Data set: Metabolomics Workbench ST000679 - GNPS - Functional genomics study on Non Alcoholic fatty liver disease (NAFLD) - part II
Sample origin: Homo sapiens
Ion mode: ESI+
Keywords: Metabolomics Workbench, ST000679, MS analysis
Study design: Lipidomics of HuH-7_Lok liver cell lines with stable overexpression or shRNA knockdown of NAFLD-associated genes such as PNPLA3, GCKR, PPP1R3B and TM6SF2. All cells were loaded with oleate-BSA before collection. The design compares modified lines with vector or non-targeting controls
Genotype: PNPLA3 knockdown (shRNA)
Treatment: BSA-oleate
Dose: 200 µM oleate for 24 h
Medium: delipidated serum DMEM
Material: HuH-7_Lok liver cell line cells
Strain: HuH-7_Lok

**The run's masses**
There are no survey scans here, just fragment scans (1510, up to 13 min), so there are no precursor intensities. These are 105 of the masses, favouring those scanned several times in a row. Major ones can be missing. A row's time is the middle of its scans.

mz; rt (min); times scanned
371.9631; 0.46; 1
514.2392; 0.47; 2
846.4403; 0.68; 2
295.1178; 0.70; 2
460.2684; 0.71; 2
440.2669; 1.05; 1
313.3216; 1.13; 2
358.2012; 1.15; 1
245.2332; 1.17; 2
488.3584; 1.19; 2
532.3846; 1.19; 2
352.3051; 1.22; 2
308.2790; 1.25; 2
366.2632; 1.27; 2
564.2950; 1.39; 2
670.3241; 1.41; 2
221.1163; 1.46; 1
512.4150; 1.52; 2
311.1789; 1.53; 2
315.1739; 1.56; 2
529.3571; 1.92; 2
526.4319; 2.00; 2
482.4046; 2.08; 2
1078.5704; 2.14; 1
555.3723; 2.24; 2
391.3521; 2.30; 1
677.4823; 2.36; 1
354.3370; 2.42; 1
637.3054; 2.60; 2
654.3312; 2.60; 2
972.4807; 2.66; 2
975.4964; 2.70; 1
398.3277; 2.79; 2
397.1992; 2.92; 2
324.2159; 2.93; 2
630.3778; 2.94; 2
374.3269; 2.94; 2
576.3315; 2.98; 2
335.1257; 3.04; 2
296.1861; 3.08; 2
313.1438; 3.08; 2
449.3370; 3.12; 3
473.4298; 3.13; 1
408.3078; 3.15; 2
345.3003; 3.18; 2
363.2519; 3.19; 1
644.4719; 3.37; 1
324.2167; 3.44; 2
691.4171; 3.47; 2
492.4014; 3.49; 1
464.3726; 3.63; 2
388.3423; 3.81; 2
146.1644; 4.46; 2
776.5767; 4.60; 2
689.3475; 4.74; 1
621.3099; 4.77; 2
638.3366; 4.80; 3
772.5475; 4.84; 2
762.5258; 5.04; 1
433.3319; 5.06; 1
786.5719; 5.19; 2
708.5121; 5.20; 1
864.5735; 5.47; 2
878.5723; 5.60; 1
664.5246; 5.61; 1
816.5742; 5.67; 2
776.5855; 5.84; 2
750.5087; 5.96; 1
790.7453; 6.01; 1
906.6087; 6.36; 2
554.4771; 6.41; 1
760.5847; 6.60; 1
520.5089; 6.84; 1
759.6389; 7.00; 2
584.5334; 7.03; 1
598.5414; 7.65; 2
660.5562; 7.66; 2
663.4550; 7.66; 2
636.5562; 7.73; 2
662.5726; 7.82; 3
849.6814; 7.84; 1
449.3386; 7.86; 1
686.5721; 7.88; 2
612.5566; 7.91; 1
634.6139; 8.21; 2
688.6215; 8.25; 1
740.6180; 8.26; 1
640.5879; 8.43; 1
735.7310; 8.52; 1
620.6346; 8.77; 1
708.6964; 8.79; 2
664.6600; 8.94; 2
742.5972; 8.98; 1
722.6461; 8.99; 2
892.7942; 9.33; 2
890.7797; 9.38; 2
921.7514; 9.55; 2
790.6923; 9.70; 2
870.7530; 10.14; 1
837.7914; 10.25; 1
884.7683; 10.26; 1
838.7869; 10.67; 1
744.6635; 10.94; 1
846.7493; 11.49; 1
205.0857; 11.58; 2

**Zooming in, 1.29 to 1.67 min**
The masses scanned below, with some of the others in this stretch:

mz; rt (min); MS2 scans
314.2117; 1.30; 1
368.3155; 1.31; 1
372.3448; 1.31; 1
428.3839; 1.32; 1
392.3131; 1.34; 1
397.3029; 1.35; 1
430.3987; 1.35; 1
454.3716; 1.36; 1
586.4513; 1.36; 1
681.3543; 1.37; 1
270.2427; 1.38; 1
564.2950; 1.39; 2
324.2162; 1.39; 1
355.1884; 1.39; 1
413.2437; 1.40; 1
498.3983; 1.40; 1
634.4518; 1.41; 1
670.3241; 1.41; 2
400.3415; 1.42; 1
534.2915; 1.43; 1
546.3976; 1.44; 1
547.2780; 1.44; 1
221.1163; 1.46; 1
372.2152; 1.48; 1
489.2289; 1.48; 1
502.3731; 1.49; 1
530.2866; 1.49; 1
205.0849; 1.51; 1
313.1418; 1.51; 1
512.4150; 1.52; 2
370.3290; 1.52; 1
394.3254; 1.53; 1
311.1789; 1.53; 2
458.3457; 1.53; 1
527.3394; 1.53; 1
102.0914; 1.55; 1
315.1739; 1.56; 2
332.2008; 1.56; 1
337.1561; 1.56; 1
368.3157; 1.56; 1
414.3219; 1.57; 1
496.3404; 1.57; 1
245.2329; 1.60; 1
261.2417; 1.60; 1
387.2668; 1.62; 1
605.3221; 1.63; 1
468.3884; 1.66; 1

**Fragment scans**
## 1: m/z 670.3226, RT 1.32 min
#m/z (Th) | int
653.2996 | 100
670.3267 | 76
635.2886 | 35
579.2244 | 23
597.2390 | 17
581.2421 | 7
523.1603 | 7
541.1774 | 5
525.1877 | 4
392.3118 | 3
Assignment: Ion formula probably C33H54NO9P2+. (p = 0.58).
Peak formulas, by exact mass: 541.1774 = C25H35O9P2+ loss of C8H19N; 581.2421 = C29H43O8P2+ loss of C4H11NO; 597.2390 = C29H43O9P2+ loss of C4H11N; 635.2886 = C33H49O8P2+ loss of H2O + NH3; 653.2996 = C33H51O9P2+ loss of NH3; 670.3267 = C33H54NO9P2+ precursor

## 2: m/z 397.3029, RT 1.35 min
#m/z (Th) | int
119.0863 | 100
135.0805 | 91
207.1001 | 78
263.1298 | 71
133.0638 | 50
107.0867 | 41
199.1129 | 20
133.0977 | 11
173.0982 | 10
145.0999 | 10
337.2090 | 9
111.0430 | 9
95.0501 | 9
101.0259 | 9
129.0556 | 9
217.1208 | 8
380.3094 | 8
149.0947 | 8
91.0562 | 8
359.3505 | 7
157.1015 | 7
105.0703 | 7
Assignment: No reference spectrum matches. No confident formula. Fragments with one fitting formula: 157.1015 C12H13+, 129.0556 C6H9O3+, 119.0863 C9H11+, 105.0703 C8H9+, 95.0501 C6H7O+.

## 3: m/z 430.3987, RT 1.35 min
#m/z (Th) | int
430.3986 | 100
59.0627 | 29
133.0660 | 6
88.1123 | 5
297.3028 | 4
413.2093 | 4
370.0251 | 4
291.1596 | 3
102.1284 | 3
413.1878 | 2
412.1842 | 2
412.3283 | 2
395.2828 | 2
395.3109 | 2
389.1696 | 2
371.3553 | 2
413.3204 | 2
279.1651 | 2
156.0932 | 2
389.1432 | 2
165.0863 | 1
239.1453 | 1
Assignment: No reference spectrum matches. No confident formula. Fragments with one fitting formula: 102.1284 C6H16N+, 88.1123 C5H14N+.

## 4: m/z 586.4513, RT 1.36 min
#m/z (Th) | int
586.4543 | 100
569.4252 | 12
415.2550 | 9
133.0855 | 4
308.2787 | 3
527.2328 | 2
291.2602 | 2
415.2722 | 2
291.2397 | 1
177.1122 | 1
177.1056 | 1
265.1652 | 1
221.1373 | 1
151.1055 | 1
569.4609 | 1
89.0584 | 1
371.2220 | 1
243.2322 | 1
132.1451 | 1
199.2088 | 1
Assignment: Likely formula C29H60O10 ([M+NH4]+, ion C29H64NO10+). (p = 0.93). Class: Organooxygen compounds.
Peak formulas, by exact mass: 133.0855 = C6H13O3+; 177.1122 = C8H17O4+; 221.1373 = C10H21O5+; 243.2322 = C15H31O2+; 265.1652 = C12H25O6+; 415.2550 = C18H39O10+ loss of C11H25N; 569.4252 = C29H61O10+ loss of NH3; 586.4543 = C29H64NO10+ precursor
Ranked candidates for C29H60O10 [M+NH4]+: CCCCCCCCCCCOCCOCCOCCOCCOCCOCCOCCOCCOCCO, p=24%; CCCCCCCCCC(C)OCCOCCOCCOCCOCCOCCOCCOCCOCCO (in silico), p=5%; none of these, p=71%

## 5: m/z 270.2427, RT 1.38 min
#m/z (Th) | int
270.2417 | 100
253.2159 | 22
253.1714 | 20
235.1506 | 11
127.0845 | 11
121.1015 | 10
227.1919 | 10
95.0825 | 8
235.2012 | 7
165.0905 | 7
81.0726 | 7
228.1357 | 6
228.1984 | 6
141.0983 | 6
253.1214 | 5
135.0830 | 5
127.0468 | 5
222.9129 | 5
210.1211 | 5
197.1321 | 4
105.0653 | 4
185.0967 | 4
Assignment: The ion is C16H32NO2+.

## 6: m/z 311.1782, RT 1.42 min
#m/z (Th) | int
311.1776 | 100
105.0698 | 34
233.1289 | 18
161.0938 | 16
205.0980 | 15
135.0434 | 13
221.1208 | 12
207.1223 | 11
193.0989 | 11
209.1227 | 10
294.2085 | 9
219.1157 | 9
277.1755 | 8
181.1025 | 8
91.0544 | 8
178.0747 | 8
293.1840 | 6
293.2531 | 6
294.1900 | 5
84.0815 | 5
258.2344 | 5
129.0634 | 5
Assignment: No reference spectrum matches. No confident formula. Fragments with one fitting formula: 105.0698 C8H9+, 91.0544 C7H7+, 84.0815 C5H10N+.

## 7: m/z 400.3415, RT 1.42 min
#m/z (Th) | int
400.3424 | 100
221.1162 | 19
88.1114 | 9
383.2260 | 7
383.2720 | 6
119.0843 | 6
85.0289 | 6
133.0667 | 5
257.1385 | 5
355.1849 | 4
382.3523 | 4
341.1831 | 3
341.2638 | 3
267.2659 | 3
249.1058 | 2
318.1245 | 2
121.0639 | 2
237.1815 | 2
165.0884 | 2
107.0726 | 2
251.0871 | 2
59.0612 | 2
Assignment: Ion formula probably C23H46NO4+.

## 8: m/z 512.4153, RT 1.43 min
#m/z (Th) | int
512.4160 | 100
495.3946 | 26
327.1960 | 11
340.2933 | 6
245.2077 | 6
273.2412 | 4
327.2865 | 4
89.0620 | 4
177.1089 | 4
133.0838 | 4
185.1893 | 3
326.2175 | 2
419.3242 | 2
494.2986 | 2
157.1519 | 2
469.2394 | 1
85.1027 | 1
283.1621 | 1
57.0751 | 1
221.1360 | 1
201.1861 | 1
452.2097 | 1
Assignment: Ion formula probably C26H58NO8+. This scan alone may not settle the call.

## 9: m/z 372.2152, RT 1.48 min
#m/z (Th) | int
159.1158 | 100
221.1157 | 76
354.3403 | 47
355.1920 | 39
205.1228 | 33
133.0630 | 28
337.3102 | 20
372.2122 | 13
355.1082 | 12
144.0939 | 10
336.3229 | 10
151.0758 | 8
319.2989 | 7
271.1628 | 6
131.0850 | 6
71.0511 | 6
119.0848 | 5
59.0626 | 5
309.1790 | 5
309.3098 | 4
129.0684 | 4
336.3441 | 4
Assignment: Ion formula probably C22H30NO4+. This scan alone may not settle the call.

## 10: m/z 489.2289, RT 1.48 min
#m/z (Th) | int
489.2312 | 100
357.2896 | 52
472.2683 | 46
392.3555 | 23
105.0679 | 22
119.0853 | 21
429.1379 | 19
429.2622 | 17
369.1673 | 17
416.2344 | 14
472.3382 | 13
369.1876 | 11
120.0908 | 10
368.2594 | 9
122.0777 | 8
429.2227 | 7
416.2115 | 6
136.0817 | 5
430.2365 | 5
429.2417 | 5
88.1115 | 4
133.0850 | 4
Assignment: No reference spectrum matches. No confident formula. Fragments with one fitting formula: 119.0853 C9H11+, 88.1115 C5H14N+.

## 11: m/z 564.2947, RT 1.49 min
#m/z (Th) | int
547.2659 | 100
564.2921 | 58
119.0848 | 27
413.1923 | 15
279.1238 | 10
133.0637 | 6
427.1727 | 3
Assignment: Ion formula probably C33H42NO7+. (p = 0.57).
Peak formulas, by exact mass: 119.0848 = C9H11+; 279.1238 = C15H19O5+; 547.2659 = C33H39O7+ loss of NH3; 564.2921 = C33H42NO7+ precursor

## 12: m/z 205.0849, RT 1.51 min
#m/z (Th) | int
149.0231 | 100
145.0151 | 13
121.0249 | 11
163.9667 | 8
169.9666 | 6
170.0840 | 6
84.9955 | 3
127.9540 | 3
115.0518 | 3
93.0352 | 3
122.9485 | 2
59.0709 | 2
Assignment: Likely Monobutyl phthalate, CCCCOC(=O)c1ccccc1C(=O)O (C12H14O4, [M+H-H2O]+). (p = 0.73). Class: Benzene and substituted derivatives. This scan alone may not settle the call.
Peak formulas, by exact mass: 149.0231 = C8H5O3+ (piece *C(=O)c1ccccc1C(=O)O)
Ranked candidates for C12H14O4 [M+H-H2O]+: Monobutyl phthalate, CCCCOC(=O)c1ccccc1C(=O)O, p=73%; none of these, p=27%

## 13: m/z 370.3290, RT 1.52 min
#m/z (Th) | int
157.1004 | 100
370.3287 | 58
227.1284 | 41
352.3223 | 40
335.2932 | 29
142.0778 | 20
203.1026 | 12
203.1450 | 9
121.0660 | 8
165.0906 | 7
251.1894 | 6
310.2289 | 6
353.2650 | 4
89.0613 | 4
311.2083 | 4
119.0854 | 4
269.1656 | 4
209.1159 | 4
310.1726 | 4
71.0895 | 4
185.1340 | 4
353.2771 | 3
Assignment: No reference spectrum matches. No confident formula. Losses from the precursor: H2O + NH3 to 335.2932. Fragments with one fitting formula: 157.1004 C12H13+.

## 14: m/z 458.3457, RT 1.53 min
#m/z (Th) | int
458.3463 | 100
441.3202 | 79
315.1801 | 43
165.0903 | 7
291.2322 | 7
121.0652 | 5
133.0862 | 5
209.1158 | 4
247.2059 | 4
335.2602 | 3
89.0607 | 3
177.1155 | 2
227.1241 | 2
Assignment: Likely formula C25H44O6 ([M+NH4]+, ion C25H48NO6+). (p = 0.99). Class: Benzene and substituted derivatives.
Peak formulas, by exact mass: 121.0652 = C8H9O+; 165.0903 = C10H13O2+; 247.2059 = C17H27O+; 315.1801 = C16H27O6+ loss of C9H21N; 441.3202 = C25H45O6+ loss of NH3; 458.3463 = C25H48NO6+ precursor
Ranked candidates for C25H44O6 [M+NH4]+: CCCCCCC(C)(C)c1ccc(OCCOCCOCCOCCOCCO)cc1, p=50%; CCCCCCCCCc1ccc(OCCOCCOCCOCCOCCO)cc1, p=6%; CCC(C)CCC(CC)c1ccc(OCCOCCOCCOCCOCCO)cc1, p=4%; CCCCCC(C)(CC)c1ccc(OCCOCCOCCOCCOCCO)cc1, p=4%; none of these, p=36%

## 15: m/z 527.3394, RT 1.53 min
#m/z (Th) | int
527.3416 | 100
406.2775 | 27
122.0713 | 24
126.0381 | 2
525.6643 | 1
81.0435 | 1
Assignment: Likely formula C30H47N4O2S ([M]+, ion C30H47N4O2S+). (p = 0.94).
Peak formulas, by exact mass: 122.0713 = C6H8N3+; 126.0381 = C6H8NS+; 406.2775 = C24H40NO2S+ loss of C6H7N3; 527.3416 = C30H47N4O2S+ precursor
Ranked candidates for C30H47N4O2S [M]+: CCCCCC=CCC=CCCCCCCCC(=O)OCCc1sc[n+](Cc2cnc(C)nc2N)c1C (in silico), p=13%; CCCCCC=CCC=CCCCCCCCC(=O)Nc1nc(C)ncc1C[n+]1csc(CCO)c1C (in silico), p=6%; none of these, p=81%

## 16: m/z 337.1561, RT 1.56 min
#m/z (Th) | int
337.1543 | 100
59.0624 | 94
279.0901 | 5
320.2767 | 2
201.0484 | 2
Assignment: Ion formula probably C23H22NaO+. Another ion of the same compound would help confirm this.

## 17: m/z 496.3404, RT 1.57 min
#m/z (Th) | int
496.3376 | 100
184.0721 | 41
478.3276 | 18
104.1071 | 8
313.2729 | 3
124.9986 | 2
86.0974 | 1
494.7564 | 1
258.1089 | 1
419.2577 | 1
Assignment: Lipid: LPC 16:0 (C24H50NO7P, [M+H]+).
Peak formulas, by exact mass: 104.1071 = C5H14NO+; 313.2729 = C19H37O3+ loss of C5H14NO4P; 478.3276 = C24H49NO6P+ loss of H2O; 496.3376 = C24H51NO7P+ precursor

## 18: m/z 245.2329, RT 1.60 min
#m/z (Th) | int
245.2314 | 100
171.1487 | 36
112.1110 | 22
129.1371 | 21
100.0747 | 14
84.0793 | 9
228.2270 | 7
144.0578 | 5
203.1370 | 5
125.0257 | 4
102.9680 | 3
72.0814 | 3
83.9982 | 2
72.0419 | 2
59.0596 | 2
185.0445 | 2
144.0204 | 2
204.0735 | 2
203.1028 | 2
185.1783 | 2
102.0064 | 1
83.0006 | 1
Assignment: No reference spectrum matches. No confident formula. Fragments with one fitting formula: 72.0814 C4H10N+, 59.0596 C2H7N2+.

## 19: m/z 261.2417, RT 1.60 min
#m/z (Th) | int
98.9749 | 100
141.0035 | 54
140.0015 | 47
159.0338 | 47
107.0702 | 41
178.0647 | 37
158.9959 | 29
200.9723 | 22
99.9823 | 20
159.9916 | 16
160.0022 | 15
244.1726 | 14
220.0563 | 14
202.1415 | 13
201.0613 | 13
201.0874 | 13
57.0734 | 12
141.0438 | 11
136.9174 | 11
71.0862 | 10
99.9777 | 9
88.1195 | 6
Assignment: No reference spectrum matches. No confident formula. Fragments with one fitting formula: 107.0702 C4H11O3+, 71.0862 C5H11+.

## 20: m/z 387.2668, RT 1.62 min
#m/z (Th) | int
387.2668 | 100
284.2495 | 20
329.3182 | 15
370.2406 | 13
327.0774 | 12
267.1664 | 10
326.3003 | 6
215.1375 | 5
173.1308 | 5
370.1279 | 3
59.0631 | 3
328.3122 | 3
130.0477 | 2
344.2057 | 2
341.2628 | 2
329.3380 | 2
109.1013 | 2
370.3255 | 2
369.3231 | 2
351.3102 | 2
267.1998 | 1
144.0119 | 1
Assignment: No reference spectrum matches. No confident formula. Losses from the precursor: NH3 to 370.2406, CH2O2 to 341.2628. Fragments with one fitting formula: 109.1013 C8H13+.

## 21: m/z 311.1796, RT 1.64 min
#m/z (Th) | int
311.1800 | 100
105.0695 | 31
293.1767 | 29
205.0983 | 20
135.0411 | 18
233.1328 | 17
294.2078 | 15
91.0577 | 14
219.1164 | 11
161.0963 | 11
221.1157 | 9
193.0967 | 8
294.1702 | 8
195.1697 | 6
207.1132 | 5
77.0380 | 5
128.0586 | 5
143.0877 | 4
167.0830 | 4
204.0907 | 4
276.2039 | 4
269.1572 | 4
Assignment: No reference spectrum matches. No confident formula. Losses from the precursor: C6H6 to 233.1328. Fragments with one fitting formula: 105.0695 C8H9+, 77.0380 C6H5+.

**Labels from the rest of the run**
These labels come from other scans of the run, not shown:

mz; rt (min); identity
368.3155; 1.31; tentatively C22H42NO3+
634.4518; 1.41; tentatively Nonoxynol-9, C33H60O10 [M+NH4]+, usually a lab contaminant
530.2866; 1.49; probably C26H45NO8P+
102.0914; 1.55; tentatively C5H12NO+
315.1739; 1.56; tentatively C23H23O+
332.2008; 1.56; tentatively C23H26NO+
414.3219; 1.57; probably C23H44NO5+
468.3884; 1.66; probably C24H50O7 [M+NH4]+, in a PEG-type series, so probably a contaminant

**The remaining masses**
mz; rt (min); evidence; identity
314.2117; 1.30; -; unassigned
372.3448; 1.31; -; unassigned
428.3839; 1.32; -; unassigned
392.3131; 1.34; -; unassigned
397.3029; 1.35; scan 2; unassigned
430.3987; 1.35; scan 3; unassigned
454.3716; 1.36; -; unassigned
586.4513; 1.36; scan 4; probably C29H60O10 [M+NH4]+
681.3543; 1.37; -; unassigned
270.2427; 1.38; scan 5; probably C16H32NO2+
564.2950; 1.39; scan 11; tentatively C33H42NO7+
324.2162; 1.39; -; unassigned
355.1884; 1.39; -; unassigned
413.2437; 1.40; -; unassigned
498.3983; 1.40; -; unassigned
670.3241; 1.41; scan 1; tentatively C33H54NO9P2+
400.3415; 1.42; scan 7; tentatively C23H46NO4+
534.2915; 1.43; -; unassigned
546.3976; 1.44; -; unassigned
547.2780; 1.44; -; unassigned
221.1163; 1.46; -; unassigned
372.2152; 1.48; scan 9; tentatively C22H30NO4+
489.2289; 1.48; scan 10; unassigned
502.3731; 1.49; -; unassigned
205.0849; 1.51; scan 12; likely Monobutyl phthalate, C12H14O4 [M+H-H2O]+, usually a lab contaminant
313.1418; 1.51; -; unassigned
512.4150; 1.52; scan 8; tentatively C26H58NO8+, in a PEG-type series, so probably a contaminant
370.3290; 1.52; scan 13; unassigned
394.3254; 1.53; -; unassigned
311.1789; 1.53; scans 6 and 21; unassigned
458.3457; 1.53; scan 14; probably C25H44O6 [M+NH4]+
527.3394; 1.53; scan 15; probably C30H47N4O2S [M]+
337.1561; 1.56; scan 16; tentatively C23H22NaO+
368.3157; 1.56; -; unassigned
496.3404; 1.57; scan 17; LPC 16:0, C24H50NO7P [M+H]+
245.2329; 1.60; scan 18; unassigned
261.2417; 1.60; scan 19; unassigned
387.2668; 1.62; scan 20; unassigned
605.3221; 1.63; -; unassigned